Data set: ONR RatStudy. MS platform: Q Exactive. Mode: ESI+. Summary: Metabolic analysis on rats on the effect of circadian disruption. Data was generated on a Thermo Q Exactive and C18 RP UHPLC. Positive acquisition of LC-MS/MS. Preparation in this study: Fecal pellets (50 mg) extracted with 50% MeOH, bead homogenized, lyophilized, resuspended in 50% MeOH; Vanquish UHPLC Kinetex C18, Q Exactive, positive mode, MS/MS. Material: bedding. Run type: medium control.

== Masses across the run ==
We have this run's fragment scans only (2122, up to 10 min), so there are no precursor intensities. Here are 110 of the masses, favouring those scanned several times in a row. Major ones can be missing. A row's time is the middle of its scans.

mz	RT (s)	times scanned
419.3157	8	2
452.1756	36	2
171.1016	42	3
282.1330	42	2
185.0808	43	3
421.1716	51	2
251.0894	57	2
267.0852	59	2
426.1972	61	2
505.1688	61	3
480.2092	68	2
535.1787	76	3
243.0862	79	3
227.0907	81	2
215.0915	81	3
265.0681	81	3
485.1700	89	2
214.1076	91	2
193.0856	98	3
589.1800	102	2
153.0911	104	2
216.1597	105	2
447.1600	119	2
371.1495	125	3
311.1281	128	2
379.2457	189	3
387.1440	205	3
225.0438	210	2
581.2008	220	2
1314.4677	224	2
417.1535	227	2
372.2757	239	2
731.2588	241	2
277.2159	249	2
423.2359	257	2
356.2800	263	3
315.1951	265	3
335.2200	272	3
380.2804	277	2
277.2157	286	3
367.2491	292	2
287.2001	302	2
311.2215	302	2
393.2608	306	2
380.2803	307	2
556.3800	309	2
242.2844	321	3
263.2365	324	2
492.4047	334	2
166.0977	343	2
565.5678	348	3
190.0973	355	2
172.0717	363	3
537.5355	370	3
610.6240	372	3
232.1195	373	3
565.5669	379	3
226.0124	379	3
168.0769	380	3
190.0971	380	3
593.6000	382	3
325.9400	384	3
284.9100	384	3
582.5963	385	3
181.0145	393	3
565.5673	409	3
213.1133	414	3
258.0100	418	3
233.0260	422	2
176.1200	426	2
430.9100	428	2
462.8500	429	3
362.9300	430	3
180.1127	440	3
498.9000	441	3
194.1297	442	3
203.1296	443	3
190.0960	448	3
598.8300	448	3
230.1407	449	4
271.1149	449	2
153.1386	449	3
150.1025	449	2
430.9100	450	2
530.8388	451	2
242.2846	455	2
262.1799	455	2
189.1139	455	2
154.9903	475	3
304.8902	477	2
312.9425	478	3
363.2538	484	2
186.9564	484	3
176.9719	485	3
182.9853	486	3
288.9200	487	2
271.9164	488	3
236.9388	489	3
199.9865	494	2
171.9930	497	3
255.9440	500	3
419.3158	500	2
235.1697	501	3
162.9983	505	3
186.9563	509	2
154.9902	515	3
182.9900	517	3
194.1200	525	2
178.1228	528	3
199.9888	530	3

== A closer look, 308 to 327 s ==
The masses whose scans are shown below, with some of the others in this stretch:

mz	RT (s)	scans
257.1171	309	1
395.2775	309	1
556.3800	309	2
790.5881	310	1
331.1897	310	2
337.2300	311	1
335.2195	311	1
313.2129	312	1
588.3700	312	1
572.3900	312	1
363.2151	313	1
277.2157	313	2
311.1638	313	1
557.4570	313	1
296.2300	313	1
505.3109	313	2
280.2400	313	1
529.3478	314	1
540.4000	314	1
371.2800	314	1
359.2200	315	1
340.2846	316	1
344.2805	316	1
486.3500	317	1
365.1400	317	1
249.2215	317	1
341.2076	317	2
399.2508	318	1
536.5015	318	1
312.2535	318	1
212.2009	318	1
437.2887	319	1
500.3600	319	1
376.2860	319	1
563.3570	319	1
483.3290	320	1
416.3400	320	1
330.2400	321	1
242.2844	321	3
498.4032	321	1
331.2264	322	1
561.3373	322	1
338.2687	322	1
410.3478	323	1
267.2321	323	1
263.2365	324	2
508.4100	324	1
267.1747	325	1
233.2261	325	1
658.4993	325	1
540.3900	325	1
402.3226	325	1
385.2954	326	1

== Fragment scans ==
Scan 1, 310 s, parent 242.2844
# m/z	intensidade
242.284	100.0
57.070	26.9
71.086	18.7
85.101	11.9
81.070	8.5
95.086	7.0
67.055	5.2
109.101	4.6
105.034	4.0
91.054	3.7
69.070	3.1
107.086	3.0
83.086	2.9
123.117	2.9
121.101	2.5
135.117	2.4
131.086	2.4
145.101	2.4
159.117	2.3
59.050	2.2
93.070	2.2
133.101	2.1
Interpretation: The ion is C16H36N+. Estimated probability 1.00.
Annotated peaks:
- 57.070: C4H9+ (loss of C12H27N)
- 69.070: C5H9+
- 71.086: C5H11+ (loss of C11H25N)
- 83.086: C6H11+
- 85.101: C6H13+ (loss of C10H23N)
- 242.284: precursor

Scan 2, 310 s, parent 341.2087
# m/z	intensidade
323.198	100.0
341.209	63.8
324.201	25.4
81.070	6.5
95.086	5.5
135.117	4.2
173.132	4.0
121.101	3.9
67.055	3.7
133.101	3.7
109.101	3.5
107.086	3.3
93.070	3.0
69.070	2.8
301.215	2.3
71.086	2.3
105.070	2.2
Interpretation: The ion is C20H30NaO3+. A better scan would help confirm this. Estimated probability 0.94.
Annotated peaks:
- 81.070: C6H9+
- 95.086: C7H11+
- 135.117: C10H15+
- 323.198: C20H28NaO2+ (loss of H2O)
- 341.209: precursor

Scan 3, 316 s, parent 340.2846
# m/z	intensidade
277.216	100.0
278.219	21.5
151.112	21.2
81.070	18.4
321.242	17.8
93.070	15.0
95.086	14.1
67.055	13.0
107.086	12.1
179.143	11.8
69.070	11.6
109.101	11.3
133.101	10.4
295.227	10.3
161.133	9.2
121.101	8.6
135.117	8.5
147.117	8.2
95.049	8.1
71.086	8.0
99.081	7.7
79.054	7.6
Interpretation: The ion is C20H38NO3+. Estimated probability 0.99.
Annotated peaks:
- 67.055: C5H7+
- 69.070: C5H9+
- 71.086: C5H11+
- 79.054: C6H7+
- 81.070: C6H9+
- 93.070: C7H9+
- 95.049: C6H7O+
- 95.086: C7H11+
- 99.081: C6H11O+
- 107.086: C8H11+
- 109.101: C8H13+
- 121.101: C9H13+
- 133.101: C10H13+
- 135.117: C10H15+
- 147.117: C11H15+
- 151.112: C10H15O+ (loss of C10H23NO2)
- 161.133: C12H17+
- 179.143: C12H19O+ (loss of C8H19NO2)
- 277.216: C18H29O2+
- 295.227: C18H31O3+ (loss of C2H7N)

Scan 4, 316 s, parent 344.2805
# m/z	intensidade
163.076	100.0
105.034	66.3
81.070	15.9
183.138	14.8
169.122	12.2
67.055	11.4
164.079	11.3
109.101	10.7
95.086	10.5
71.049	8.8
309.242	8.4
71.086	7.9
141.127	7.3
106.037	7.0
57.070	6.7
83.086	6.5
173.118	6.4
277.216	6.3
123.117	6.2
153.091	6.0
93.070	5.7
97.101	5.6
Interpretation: Ion C19H38NO4+, likely [M+NH4]+ of C19H34O4; structure open. Estimated probability 0.92.
Annotated peaks:
- 57.070: C4H9+
- 67.055: C5H7+
- 71.049: C4H7O+
- 71.086: C5H11+
- 81.070: C6H9+
- 83.086: C6H11+
- 93.070: C7H9+
- 95.086: C7H11+
- 97.101: C7H13+
- 105.034: C7H5O+
- 109.101: C8H13+
- 123.117: C9H15+
- 141.127: C9H17O+
- 153.091: C9H13O2+
- 163.076: C10H11O2+
- 169.122: C10H17O2+ (loss of C9H21NO2)
- 173.118: C9H17O3+ (loss of C10H21NO)
- 183.138: C11H19O2+ (loss of C8H19NO2)
- 277.216: C18H29O2+
- 309.242: C19H33O3+ (loss of H2O + NH3)

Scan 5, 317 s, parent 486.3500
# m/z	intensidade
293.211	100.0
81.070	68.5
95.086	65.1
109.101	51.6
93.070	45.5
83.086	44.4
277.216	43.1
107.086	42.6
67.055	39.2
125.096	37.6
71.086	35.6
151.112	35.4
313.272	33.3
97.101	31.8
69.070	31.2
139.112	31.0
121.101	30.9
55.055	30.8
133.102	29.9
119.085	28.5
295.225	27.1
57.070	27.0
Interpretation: Low-mass fragments fit 133.102 C10H13+, 121.101 C9H13+, 119.085 C9H11+, 109.101 C8H13+, 107.086 C8H11+, 97.101 C7H13+, 95.086 C7H11+, 93.070 C7H9+, 83.086 C6H11+, 81.070 C6H9+, 71.086 C5H11+, 69.070 C5H9+, 67.055 C5H7+, 57.070 C4H9+, 55.055 C4H7+. No formula scored well. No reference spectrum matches.

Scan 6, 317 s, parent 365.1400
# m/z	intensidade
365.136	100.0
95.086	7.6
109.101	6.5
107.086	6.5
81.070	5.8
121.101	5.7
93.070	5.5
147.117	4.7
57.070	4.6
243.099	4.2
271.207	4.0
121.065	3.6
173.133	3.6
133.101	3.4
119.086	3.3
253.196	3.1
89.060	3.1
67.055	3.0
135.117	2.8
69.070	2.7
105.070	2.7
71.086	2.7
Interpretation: Low-mass fragments fit 173.133 C13H17+, 147.117 C11H15+, 135.117 C10H15+, 133.101 C10H13+, 121.101 C9H13+, 119.086 C9H11+, 109.101 C8H13+, 107.086 C8H11+, 105.070 C8H9+, 95.086 C7H11+, 93.070 C7H9+, 89.060 C4H9O2+, 81.070 C6H9+, 71.086 C5H11+, 69.070 C5H9+, 67.055 C5H7+, 57.070 C4H9+. Often a marker: 89.060 (polyethylene glycol unit); isomers are possible. Ranked ion formulas (unconfirmed): C22H21O5+ 0.14. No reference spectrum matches.

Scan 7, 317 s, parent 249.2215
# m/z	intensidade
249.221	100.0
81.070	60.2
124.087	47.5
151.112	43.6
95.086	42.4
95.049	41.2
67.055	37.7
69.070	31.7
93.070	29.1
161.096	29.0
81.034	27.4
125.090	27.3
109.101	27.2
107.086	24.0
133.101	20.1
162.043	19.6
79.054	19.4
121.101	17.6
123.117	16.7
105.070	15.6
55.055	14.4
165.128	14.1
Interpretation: The ion is C17H29O+. Estimated probability 1.00.
Annotated peaks:
- 55.055: C4H7+ (loss of C13H22O)
- 67.055: C5H7+ (loss of C12H22O)
- 69.070: C5H9+ (loss of C12H20O)
- 79.054: C6H7+ (loss of C11H22O)
- 81.034: C5H5O+ (loss of C12H24)
- 81.070: C6H9+ (loss of C11H20O)
- 93.070: C7H9+ (loss of C10H20O)
- 95.049: C6H7O+ (loss of C11H22)
- 95.086: C7H11+ (loss of C10H18O)
- 105.070: C8H9+ (loss of C9H20O)
- 107.086: C8H11+ (loss of C9H18O)
- 109.101: C8H13+ (loss of C9H16O)
- 121.101: C9H13+ (loss of C8H16O)
- 123.117: C9H15+ (loss of C8H14O)
- 133.101: C10H13+ (loss of C7H16O)
- 151.112: C10H15O+ (loss of C7H14)
- 165.128: C11H17O+ (loss of C6H12)
- 249.221: precursor

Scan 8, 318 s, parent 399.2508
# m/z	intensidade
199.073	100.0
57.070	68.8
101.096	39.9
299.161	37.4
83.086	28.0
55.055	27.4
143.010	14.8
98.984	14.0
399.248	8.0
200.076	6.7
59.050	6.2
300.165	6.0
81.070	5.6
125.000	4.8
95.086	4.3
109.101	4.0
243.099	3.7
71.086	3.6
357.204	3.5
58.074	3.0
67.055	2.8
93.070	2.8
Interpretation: C18H39O7P, seen as [M+H]+; assigned to Tri(butoxyethyl)phosphate, CCCCOCCOP(=O)(OCCOCCCC)OCCOCCCC. Estimated probability 0.96. Likely class: Organic phosphoric acids and derivatives.
Ranked candidates for C18H39O7P [M+H]+:
- Tri(butoxyethyl)phosphate, CCCCOCCOP(=O)(OCCOCCCC)OCCOCCCC, p=0.96
- not listed, p=0.04
Annotated peaks:
- 55.055: C4H7+
- 57.070: C4H9+ from *CCCC
- 59.050: C3H7O+
- 81.070: C6H9+
- 83.086: C6H11+
- 95.086: C7H11+
- 98.984: H4O4P+
- 101.096: C6H13O+ from *CCOCCCC
- 125.000: C2H6O4P+
- 143.010: C2H8O5P+
- 199.073: C6H16O5P+
- 299.161: C12H28O6P+ from *OP(=O)(OCCOCCCC)OCCOCCCC
- 399.248: precursor

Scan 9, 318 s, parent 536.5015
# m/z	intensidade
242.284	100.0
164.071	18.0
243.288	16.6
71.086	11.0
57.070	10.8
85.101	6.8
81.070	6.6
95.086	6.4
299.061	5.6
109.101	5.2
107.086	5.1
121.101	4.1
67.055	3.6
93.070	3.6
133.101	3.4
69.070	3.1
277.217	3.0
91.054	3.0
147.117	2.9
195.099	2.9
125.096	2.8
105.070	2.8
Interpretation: Low-mass fragments fit 109.101 C8H13+, 107.086 C8H11+, 95.086 C7H11+, 85.101 C6H13+, 81.070 C6H9+, 71.086 C5H11+, 57.070 C4H9+. Ranked ion formulas (unconfirmed): C34H66NO3+ 0.34. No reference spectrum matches.

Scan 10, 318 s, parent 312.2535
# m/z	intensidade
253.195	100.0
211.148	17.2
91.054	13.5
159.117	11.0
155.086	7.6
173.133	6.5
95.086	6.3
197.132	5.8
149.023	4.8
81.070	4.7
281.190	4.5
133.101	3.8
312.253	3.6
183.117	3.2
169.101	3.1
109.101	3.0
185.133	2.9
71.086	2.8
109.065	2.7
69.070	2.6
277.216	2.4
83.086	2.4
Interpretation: The ion is C18H34NO3+. Another ion of the same compound would help confirm this. Much of the strong signal is not assigned to this ion.

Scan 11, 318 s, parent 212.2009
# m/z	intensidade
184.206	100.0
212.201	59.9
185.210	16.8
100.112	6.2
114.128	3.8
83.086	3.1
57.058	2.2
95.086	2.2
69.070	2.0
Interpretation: The ion is C13H26NO+. Estimated probability 0.92.
Annotated peaks:
- 100.112: C6H14N+ (loss of C7H12O)
- 184.206: C12H26N+ (loss of CO)
- 212.201: precursor

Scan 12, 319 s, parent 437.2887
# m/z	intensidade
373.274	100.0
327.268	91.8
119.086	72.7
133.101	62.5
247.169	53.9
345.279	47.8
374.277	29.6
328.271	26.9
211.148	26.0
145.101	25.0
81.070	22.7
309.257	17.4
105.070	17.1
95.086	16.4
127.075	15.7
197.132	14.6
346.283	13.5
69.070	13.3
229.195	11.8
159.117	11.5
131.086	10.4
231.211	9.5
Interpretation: Mass differences fit CH2O2 + H2O to 373.274. Ranked ion formulas (unconfirmed): C25H41O6+ 0.79. If C25H41O6+: peaks explained: 373.274 C24H37O3+, 345.279 C23H37O2+, 327.268 C23H35O+, 309.257 C23H33+, 247.169 C16H23O2+, 231.211 C17H27+, 229.195 C17H25+, 211.148 C16H19+, 197.132 C15H17+, 159.117 C12H15+, 145.101 C11H13+, 133.101 C10H13+, 131.086 C10H11+, 127.075 C7H11O2+, 119.086 C9H11+, 105.070 C8H9+, 95.086 C7H11+, 81.070 C6H9+, 69.070 C5H9+. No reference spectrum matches.

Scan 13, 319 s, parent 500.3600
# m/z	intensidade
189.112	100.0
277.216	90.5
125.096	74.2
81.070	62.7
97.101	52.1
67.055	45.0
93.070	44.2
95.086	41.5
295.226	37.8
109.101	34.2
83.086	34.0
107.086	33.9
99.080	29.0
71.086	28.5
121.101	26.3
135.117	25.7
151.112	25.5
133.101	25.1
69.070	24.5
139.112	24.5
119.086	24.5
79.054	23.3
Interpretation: Ion C27H50NO7+, likely [M+NH4]+ of C27H46O7; structure open. Estimated probability 0.76.
Annotated peaks:
- 67.055: C5H7+
- 69.070: C5H9+
- 71.086: C5H11+
- 79.054: C6H7+
- 81.070: C6H9+
- 83.086: C6H11+
- 93.070: C7H9+
- 95.086: C7H11+
- 97.101: C7H13+
- 99.080: C6H11O+
- 107.086: C8H11+
- 109.101: C8H13+
- 119.086: C9H11+
- 121.101: C9H13+
- 125.096: C8H13O+
- 133.101: C10H13+
- 135.117: C10H15+
- 139.112: C9H15O+
- 151.112: C10H15O+
- 189.112: C9H17O4+
- 277.216: C18H29O2+
- 295.226: C18H31O3+

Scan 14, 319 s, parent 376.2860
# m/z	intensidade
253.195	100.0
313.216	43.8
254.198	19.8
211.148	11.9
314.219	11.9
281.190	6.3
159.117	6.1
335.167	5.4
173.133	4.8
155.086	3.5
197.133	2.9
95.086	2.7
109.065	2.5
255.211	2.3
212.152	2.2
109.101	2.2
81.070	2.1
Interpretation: Ion C23H38NO3+, likely [M+NH4]+ of C23H34O3; structure open. Much of the strong signal is not assigned to this ion.

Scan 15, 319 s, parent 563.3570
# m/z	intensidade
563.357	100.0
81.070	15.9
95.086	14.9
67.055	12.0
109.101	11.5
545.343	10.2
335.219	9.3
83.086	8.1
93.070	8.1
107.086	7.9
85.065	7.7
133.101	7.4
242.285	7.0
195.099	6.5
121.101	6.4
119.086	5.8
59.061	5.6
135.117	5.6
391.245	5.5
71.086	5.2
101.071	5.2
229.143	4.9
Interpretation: Low-mass fragments fit 135.117 C10H15+, 133.101 C10H13+, 121.101 C9H13+, 119.086 C9H11+, 109.101 C8H13+, 107.086 C8H11+, 101.071 C4H9N2O+, 95.086 C7H11+, 93.070 C7H9+, 85.065 C5H9O+, 83.086 C6H11+, 81.070 C6H9+, 71.086 C5H11+, 67.055 C5H7+, 59.061 C2H7N2+. Ranked ion formulas (unconfirmed): C27H51N2O10+ 0.12. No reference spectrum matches.

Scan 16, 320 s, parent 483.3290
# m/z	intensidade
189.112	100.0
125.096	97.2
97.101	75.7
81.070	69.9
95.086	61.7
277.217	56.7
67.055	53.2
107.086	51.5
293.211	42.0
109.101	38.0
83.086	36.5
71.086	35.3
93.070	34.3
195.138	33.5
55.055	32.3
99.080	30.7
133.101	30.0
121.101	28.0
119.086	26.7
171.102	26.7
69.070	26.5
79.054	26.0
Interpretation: Ion formula probably C27H47O7+. Another ion of the same compound would help confirm this. Estimated probability 0.57.
Annotated peaks:
- 55.055: C4H7+
- 67.055: C5H7+
- 69.070: C5H9+
- 71.086: C5H11+
- 79.054: C6H7+
- 81.070: C6H9+
- 83.086: C6H11+
- 93.070: C7H9+
- 95.086: C7H11+
- 97.101: C7H13+
- 99.080: C6H11O+
- 107.086: C8H11+
- 109.101: C8H13+
- 119.086: C9H11+
- 121.101: C9H13+
- 125.096: C8H13O+
- 133.101: C10H13+
- 171.102: C9H15O3+
- 189.112: C9H17O4+
- 195.138: C12H19O2+
- 277.217: C18H29O2+
- 293.211: C18H29O3+ (loss of C9H18O4)

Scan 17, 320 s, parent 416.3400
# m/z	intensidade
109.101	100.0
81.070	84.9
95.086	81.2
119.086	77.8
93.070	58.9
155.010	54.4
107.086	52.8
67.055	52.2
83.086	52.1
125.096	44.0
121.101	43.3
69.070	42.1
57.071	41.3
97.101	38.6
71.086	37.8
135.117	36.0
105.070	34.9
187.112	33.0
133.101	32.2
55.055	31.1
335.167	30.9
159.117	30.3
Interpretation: Ion C23H46NO5+, likely [M+NH4]+ of C23H42O5; structure open. Estimated probability 0.77.
Annotated peaks:
- 55.055: C4H7+
- 57.071: C4H9+
- 67.055: C5H7+
- 69.070: C5H9+
- 71.086: C5H11+
- 81.070: C6H9+
- 83.086: C6H11+
- 93.070: C7H9+
- 95.086: C7H11+
- 97.101: C7H13+
- 105.070: C8H9+
- 107.086: C8H11+
- 109.101: C8H13+
- 119.086: C9H11+
- 121.101: C9H13+
- 125.096: C8H13O+
- 133.101: C10H13+
- 135.117: C10H15+
- 159.117: C12H15+
- 187.112: C13H15O+

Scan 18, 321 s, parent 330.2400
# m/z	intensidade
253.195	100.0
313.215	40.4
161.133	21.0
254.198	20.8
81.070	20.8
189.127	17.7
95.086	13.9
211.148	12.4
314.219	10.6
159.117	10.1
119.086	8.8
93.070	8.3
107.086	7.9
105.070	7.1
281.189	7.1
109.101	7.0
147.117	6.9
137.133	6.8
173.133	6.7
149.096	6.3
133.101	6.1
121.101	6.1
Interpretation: Low-mass fragments fit 161.133 C12H17+, 147.117 C11H15+, 137.133 C10H17+, 133.101 C10H13+, 121.101 C9H13+, 119.086 C9H11+, 109.101 C8H13+, 107.086 C8H11+, 105.070 C8H9+, 95.086 C7H11+, 93.070 C7H9+, 81.070 C6H9+. No formula scored well. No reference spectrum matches.

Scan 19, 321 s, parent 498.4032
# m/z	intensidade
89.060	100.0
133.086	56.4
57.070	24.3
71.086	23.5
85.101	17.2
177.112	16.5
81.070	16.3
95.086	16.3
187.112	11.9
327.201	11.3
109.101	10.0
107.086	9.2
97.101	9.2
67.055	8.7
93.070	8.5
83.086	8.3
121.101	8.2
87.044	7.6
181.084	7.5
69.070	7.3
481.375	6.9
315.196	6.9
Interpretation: Ion C25H56NO8+, likely [M+NH4]+ of C25H52O8; structure open. Estimated probability 0.91.
Ranked candidates for C25H52O8 [M+NH4]+:
- CCCCCCCCCCCOCCOCCOCCOCCOCCOCCOCCO, p=0.10
- CCCCCCCCCC(C)OCCOCCOCCOCCOCCOCCOCCO (in silico), p=0.03
- not listed, p=0.87
Annotated peaks:
- 57.070: C4H9+
- 67.055: C5H7+
- 69.070: C5H9+
- 71.086: C5H11+
- 81.070: C6H9+
- 83.086: C6H11+
- 85.101: C6H13+
- 87.044: C4H7O2+
- 89.060: C4H9O2+
- 93.070: C7H9+
- 95.086: C7H11+
- 97.101: C7H13+
- 107.086: C8H11+
- 109.101: C8H13+
- 121.101: C9H13+
- 133.086: C6H13O3+
- 177.112: C8H17O4+
- 187.112: C13H15O+
- 327.201: C14H31O8+ (loss of C11H25N)
- 481.375: C25H53O8+ (loss of NH3)

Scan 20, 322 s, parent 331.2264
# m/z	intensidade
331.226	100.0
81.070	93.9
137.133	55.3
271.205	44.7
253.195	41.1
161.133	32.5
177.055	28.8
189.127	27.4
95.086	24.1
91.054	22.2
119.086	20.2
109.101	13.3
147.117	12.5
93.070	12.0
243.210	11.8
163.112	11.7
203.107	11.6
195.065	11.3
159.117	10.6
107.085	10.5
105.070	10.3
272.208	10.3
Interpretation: The ion is C21H31O3+. Estimated probability 1.00. Likely class: Prenol lipids.
Annotated peaks:
- 81.070: C6H9+
- 91.054: C7H7+
- 93.070: C7H9+
- 95.086: C7H11+
- 105.070: C8H9+
- 107.085: C8H11+
- 109.101: C8H13+
- 119.086: C9H11+
- 137.133: C10H17+ (loss of C11H14O3)
- 147.117: C11H15+ (loss of C10H16O3)
- 159.117: C12H15+ (loss of C9H16O3)
- 161.133: C12H17+ (loss of C9H14O3)
- 163.112: C11H15O+ (loss of C10H16O2)
- 177.055: C10H9O3+ (loss of C11H22)
- 189.127: C13H17O+ (loss of C8H14O2)
- 203.107: C13H15O2+ (loss of C8H16O)
- 243.210: C18H27+ (loss of C3H4O3)
- 253.195: C19H25+ (loss of C2H6O3)
- 271.205: C19H27O+ (loss of C2H4O2)
- 331.226: precursor

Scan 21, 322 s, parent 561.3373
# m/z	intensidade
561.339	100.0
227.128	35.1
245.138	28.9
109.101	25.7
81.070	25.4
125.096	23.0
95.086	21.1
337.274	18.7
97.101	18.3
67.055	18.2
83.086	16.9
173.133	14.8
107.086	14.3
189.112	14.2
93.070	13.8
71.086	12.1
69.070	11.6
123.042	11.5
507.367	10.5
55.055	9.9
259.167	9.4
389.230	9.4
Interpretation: Low-mass fragments fit 173.133 C13H17+, 125.096 C8H13O+, 109.101 C8H13+, 107.086 C8H11+, 97.101 C7H13+, 95.086 C7H11+, 93.070 C7H9+, 83.086 C6H11+, 81.070 C6H9+, 71.086 C5H11+, 69.070 C5H9+, 67.055 C5H7+, 55.055 C4H7+. Ranked ion formulas (unconfirmed): C27H49N2O10+ 0.20. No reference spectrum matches.

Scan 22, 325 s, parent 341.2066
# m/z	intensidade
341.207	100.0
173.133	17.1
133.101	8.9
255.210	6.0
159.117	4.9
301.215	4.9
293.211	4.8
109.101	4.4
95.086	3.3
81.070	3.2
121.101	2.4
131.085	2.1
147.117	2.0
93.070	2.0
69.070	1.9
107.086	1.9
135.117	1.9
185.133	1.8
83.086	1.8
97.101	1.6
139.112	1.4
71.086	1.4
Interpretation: Low-mass fragments fit 173.133 C13H17+, 159.117 C12H15+, 147.117 C11H15+, 139.112 C9H15O+, 135.117 C10H15+, 133.101 C10H13+, 131.085 C10H11+, 121.101 C9H13+, 109.101 C8H13+, 107.086 C8H11+, 97.101 C7H13+, 95.086 C7H11+, 93.070 C7H9+, 83.086 C6H11+, 81.070 C6H9+, 71.086 C5H11+, 69.070 C5H9+. No formula scored well. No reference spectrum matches.

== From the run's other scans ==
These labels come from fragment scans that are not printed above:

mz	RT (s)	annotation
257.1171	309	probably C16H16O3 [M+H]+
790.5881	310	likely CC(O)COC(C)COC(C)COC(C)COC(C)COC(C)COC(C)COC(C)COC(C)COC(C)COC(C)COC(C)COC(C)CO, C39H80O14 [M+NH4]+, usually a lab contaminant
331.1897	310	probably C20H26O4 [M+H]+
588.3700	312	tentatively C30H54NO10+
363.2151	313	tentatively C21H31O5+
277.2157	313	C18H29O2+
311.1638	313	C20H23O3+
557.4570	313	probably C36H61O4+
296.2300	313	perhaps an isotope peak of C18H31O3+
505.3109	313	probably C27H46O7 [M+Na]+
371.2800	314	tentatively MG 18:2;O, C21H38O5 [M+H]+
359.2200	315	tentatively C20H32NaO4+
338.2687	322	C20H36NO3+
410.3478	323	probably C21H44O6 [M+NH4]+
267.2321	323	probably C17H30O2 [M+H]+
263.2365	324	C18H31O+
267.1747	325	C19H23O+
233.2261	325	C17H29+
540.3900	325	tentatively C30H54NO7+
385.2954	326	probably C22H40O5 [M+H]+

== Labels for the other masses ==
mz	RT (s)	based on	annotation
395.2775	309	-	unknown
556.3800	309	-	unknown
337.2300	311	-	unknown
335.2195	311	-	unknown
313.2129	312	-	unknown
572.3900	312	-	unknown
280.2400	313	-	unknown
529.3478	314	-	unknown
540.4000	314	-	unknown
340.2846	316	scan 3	C20H38NO3+
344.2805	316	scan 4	probably C19H34O4 [M+NH4]+
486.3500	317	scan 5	unknown
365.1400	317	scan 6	unknown
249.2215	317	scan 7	C17H29O+
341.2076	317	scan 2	probably C20H30NaO3+
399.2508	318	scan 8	Tri(butoxyethyl)phosphate, C18H39O7P [M+H]+, usually a lab contaminant
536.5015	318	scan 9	unknown
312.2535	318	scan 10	probably C18H34NO3+ (the spectrum may be mixed)
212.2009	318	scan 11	C13H26NO+
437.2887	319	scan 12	unknown
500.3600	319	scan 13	probably C27H46O7 [M+NH4]+
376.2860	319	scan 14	probably C23H34O3 [M+NH4]+ (the spectrum may be mixed)
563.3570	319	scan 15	unknown
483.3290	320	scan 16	tentatively C27H47O7+
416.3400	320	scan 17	probably C23H42O5 [M+NH4]+
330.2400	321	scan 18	unknown
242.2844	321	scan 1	C16H36N+
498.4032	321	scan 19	probably C25H52O8 [M+NH4]+
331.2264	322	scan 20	C21H31O3+
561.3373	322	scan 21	unknown
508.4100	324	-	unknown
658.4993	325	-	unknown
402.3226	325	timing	probably [M+NH4]+ of the molecule that gives 385.2954 (C22H40O5)

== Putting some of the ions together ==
- At 326 s, 2 masses probably come from one molecule, C22H40O5: 385.2954 [M+H]+ and 402.3226 [M+NH4]+.